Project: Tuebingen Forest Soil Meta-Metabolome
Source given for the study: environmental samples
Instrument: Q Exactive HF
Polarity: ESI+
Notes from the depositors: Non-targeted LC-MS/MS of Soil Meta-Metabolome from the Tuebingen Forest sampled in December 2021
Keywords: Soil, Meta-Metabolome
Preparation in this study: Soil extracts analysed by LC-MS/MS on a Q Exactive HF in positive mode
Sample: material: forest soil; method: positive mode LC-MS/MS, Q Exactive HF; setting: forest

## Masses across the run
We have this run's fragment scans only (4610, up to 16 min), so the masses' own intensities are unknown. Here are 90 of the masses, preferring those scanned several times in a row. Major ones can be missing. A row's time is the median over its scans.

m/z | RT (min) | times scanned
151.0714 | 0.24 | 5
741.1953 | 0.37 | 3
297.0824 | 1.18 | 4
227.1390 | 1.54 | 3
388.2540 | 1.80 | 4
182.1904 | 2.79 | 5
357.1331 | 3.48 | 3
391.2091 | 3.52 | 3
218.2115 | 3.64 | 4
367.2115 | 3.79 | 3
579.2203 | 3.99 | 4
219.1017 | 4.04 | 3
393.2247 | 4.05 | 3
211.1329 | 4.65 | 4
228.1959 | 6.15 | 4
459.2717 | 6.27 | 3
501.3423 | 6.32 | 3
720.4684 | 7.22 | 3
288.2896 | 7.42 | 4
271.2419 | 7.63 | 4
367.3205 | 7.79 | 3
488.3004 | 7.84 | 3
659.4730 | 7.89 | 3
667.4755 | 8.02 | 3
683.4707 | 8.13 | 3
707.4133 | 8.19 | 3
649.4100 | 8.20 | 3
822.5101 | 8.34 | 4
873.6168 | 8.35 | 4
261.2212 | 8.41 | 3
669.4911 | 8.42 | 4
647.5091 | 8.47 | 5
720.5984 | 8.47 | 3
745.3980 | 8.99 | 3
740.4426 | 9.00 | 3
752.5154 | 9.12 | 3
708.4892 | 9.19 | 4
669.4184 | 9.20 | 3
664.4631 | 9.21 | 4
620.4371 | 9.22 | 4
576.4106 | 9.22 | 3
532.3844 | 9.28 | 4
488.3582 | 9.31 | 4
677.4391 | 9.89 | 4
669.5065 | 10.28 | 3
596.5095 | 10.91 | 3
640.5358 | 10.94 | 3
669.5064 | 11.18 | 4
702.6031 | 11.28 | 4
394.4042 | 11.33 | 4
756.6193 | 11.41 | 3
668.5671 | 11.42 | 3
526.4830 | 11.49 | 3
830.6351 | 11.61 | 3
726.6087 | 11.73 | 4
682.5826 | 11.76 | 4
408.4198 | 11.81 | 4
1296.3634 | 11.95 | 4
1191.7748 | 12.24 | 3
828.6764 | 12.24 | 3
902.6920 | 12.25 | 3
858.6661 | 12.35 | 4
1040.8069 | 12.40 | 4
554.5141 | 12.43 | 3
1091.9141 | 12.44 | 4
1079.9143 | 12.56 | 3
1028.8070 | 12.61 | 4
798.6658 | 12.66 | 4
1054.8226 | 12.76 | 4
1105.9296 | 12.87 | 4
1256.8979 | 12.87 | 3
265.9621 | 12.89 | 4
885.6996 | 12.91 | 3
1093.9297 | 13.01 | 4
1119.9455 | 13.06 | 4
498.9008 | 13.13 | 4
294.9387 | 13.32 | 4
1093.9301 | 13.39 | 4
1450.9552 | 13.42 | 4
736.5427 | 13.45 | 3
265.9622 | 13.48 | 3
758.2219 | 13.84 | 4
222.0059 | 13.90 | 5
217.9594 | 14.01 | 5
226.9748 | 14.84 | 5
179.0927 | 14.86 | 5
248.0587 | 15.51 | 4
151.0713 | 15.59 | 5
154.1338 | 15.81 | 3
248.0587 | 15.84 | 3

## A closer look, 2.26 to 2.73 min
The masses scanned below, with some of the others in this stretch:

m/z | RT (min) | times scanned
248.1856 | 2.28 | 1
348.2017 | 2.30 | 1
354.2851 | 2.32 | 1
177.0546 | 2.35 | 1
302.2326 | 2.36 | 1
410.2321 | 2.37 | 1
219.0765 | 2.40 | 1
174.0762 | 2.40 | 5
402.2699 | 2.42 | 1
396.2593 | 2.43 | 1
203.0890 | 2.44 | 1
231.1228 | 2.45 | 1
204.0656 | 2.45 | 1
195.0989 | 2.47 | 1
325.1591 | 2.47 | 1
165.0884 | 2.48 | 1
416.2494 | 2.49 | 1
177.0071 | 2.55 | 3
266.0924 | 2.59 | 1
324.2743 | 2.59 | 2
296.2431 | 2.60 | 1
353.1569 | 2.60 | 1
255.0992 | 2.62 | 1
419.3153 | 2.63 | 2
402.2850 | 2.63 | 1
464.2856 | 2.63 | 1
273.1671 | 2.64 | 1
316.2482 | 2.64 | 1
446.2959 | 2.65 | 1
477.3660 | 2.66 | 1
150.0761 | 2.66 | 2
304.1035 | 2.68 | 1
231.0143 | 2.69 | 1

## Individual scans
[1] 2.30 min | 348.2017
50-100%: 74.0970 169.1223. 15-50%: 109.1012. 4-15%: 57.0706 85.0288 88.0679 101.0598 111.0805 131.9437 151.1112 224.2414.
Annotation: Composition C16H30NO7+; not identified further. Estimated probability 0.98.
Peak assignments:
- 169.1223 C10H17O2+
- 151.1112 C10H15O+
- 111.0805 C7H11O+
- 109.1012 C8H13+
- 101.0598 C5H9O2+
- 85.0288 C4H5O2+
- 57.0706 C4H9+

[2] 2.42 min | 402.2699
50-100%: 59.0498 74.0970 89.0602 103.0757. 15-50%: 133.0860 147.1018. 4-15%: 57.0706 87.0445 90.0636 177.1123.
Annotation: Composition C17H40NO9+; not identified further. Estimated probability 0.97.
Peak assignments:
- 177.1123 C8H17O4+
- 147.1018 C7H15O3+
- 103.0757 C5H11O2+
- 89.0602 C4H9O2+
- 87.0445 C4H7O2+
- 59.0498 C3H7O+
- 57.0706 C4H9+

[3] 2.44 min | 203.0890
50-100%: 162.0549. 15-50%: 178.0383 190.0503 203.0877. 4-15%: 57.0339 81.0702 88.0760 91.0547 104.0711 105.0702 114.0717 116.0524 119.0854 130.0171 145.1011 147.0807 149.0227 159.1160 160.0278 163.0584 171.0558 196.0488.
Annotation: By mass alone: 91.0547 C7H7+.

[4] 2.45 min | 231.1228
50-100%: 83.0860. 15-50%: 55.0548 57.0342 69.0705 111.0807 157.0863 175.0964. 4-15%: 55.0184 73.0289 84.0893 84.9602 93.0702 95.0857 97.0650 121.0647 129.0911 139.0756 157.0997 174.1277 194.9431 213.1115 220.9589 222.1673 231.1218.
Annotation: Likely formula C11H18O5 ([M+H]+, ion C11H19O5+). Estimated probability 0.83.
Peak assignments:
- 231.1218 C11H19O5+ (precursor)
- 213.1115 C11H17O4+ (H2O lost)
- 175.0964 C8H15O4+ (C3H4O lost)
- 157.0863 C8H13O3+ (C3H6O2 lost)
- 139.0756 C8H11O2+ (C3H8O3 lost)
- 129.0911 C7H13O2+
- 121.0647 C8H9O+
- 111.0807 C7H11O+
- 97.0650 C6H9O+
- 95.0857 C7H11+
- 93.0702 C7H9+
- 83.0860 C6H11+
- 73.0289 C3H5O2+
- 69.0705 C5H9+
- 57.0342 C3H5O+
- 55.0548 C4H7+
- 55.0184 C3H3O+
Chance of each structure for C11H18O5 [M+H]+:
- 8-(oxiran-2-ylmethoxy)-8-oxooctanoic acid, O=C(O)CCCCCCC(=O)OCC1CO1, p=0.29
- something else, p=0.71

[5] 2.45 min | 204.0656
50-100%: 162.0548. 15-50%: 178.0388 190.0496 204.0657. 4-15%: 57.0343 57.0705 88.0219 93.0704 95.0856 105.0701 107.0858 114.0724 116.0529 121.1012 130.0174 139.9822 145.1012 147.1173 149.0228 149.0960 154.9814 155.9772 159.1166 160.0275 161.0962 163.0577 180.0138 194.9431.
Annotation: Likely formula C11H9NO3 ([M+H]+, ion C11H10NO3+). Estimated probability 0.83.
Peak assignments:
- 204.0657 C11H10NO3+ (precursor)
- 190.0496 C10H8NO3+ (CH2 lost)
- 162.0548 C9H8NO2+ (C2H2O lost)
- 149.0228 C8H5O3+ (C3H5N lost)
- 105.0701 C8H9+ (C3HNO3 lost)
- 57.0343 C3H5O+

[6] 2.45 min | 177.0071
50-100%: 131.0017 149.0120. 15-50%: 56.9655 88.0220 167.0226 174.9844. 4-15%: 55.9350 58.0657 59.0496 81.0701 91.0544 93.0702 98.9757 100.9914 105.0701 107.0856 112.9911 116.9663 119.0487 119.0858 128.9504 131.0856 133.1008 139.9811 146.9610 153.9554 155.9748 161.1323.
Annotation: Reads as calcium adduct ion (CaC4H9O5+). A better scan would help confirm this. Estimated probability 0.95.

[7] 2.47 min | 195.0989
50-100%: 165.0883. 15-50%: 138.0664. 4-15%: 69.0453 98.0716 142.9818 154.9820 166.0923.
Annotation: Tentative composition C9H16NaO3+. Another ion of the same compound would help confirm this. Estimated probability 0.67.
Peak assignments:
- 165.0883 C8H14NaO2+ (CH2O lost)

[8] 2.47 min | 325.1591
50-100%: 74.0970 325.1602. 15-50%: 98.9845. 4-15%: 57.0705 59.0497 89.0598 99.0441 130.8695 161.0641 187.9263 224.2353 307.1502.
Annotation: By mass alone: 99.0441 C5H7O2+, 89.0598 C4H9O2+, 59.0497 C3H7O+.

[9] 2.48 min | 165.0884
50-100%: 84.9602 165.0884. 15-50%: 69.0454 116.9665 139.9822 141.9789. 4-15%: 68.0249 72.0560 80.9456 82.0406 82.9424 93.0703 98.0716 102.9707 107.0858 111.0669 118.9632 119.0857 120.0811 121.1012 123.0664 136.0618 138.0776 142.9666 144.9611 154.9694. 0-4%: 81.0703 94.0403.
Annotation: Tentative composition C6H9N6+. The call may need more than this one scan. Some main peaks are unassigned, so the spectrum may be mixed.

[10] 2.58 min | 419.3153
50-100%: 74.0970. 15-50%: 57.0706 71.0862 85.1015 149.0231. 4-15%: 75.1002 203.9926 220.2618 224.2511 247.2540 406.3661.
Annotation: Composition C26H43O4+; not identified further. Estimated probability 1.00. Class: Benzene and substituted derivatives.
Peak assignments:
- 149.0231 C8H5O3+
- 85.1015 C6H13+
- 71.0862 C5H11+
- 57.0706 C4H9+

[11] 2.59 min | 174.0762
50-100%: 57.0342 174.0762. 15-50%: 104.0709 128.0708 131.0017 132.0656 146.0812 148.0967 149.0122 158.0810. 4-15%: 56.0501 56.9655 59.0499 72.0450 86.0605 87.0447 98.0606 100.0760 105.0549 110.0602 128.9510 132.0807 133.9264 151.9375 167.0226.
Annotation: Composition C7H12NO4+; not identified further. Estimated probability 0.98.
Peak assignments:
- 174.0762 C7H12NO4+ (precursor)
- 146.0812 C6H12NO3+ (CO lost)
- 132.0656 C5H10NO3+ (C2H2O lost)
- 128.0708 C6H10NO2+ (CH2O2 lost)
- 110.0602 C6H8NO+ (CH2O2 + H2O lost)
- 105.0549 C4H9O3+ (C3H3NO lost)
- 104.0709 C4H10NO2+ (C3H2O2 lost)
- 100.0760 C5H10NO+ (C2H2O3 lost)
- 98.0606 C5H8NO+ (C2H4O3 lost)
- 87.0447 C4H7O2+ (C3H5NO2 lost)
- 86.0605 C4H8NO+ (C3H4O3 lost)
- 72.0450 C3H6NO+
- 59.0499 C3H7O+
- 57.0342 C3H5O+
- 56.0501 C3H6N+

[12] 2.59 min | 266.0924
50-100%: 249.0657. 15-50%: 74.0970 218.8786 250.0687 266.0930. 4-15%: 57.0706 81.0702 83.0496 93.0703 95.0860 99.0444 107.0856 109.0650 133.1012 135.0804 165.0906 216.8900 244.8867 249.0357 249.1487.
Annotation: Tentative composition C15H12N3O2+. Estimated probability 0.52.
Peak assignments:
- 266.0930 C15H12N3O2+ (precursor)
- 249.0657 C15H9N2O2+ (NH3 lost)
- 99.0444 C5H7O2+
- 83.0496 C5H7O+

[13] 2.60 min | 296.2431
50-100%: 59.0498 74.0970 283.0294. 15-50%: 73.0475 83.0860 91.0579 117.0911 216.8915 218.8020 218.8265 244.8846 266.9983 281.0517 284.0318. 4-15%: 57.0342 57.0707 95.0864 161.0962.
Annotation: Tentative composition C14H34NO5+. The call may need more than this one scan. Some main peaks are unassigned, so the spectrum may be mixed.

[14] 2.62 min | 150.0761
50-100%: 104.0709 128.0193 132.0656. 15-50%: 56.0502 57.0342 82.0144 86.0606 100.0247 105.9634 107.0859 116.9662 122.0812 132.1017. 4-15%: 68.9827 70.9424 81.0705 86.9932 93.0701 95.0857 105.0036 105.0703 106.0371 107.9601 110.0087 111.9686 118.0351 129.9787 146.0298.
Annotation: Likely formula C5H11NO4 ([M+H]+, ion C5H12NO4+). Estimated probability 0.94.
Peak assignments:
- 132.0656 C5H10NO3+ (H2O lost)
- 122.0812 C4H12NO3+ (CO lost)
- 104.0709 C4H10NO2+ (CH2O2 lost)
- 86.0606 C4H8NO+ (CH2O2 + H2O lost)
- 57.0342 C3H5O+ (C2H7NO3 lost)
- 56.0502 C3H6N+ (C2H6O4 lost)

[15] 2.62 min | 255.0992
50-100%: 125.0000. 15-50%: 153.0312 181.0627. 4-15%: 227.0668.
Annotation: Likely formula C9H19O6P ([M+H]+, ion C9H20O6P+). Estimated probability 0.72.
Peak assignments:
- 181.0627 C6H14O4P+ (C3H6O2 lost)
- 153.0312 C4H10O4P+
- 125.0000 C2H6O4P+

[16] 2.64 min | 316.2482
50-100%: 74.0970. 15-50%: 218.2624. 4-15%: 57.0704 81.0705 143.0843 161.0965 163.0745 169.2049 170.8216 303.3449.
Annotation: Composition C17H34NO4+; not identified further. Estimated probability 0.93.
Peak assignments:
- 161.0965 C11H13O+
- 81.0705 C6H9+
- 74.0970 C4H12N+
- 57.0704 C4H9+

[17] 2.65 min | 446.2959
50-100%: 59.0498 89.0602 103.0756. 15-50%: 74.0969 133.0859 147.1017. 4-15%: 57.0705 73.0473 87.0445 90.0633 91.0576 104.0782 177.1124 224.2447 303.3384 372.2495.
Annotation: Composition C19H44NO10+; not identified further. Estimated probability 0.96. Class: Organooxygen compounds.
Peak assignments:
- 177.1124 C8H17O4+
- 147.1017 C7H15O3+
- 103.0756 C5H11O2+
- 89.0602 C4H9O2+
- 87.0445 C4H7O2+
- 59.0498 C3H7O+
- 57.0705 C4H9+

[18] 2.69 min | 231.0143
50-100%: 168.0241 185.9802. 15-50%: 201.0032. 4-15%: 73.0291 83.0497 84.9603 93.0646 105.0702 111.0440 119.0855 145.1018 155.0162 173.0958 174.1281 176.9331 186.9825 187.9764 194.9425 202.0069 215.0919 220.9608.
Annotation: Tentative formulas, best first: C9H11O3S2+ 0.54. Top candidate: [M+H]+ of C9H10O3S2. Under C9H11O3S2+: peaks explained: 201.0032 C8H9O2S2+, 155.0162 C7H7O2S+, 119.0855 C9H11+, 111.0440 C6H7O2+, 105.0702 C8H9+, 83.0497 C5H7O+, 73.0291 C3H5O2+. Mass differences fit CH2O to 201.0032.

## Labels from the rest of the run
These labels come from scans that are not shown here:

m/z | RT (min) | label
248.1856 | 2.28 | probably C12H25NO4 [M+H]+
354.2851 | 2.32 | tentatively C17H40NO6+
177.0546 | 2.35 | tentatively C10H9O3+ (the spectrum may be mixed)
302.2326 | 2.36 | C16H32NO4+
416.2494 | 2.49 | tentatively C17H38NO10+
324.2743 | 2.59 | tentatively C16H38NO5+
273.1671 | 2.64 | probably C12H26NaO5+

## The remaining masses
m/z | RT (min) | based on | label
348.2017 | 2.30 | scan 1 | C16H30NO7+
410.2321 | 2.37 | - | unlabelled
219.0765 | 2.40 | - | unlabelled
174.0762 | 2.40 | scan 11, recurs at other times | C7H12NO4+ (perhaps background, or a peak's tail)
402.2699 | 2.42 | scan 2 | C17H40NO9+
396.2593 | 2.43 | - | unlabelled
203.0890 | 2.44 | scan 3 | unlabelled
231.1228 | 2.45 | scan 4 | probably C11H18O5 [M+H]+
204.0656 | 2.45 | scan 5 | probably C11H9NO3 [M+H]+
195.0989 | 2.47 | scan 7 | tentatively C9H16NaO3+
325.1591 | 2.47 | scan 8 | unlabelled
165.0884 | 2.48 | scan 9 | tentatively C6H9N6+ (the spectrum may be mixed)
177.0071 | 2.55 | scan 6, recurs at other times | probably a calcium adduct ion (perhaps background, or a peak's tail)
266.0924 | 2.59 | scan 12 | tentatively C15H12N3O2+
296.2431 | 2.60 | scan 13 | tentatively C14H34NO5+ (the spectrum may be mixed)
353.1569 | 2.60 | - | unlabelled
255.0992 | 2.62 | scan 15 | probably C9H19O6P [M+H]+
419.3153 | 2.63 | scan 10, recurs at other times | C26H43O4+ (perhaps background, or a peak's tail)
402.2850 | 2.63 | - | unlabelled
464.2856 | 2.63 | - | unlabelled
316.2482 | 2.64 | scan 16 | C17H34NO4+
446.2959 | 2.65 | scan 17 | C19H44NO10+
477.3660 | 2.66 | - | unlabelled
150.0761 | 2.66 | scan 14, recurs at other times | probably C5H11NO4 [M+H]+ (perhaps background, or a peak's tail)
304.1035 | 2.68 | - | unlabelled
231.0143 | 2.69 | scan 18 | unlabelled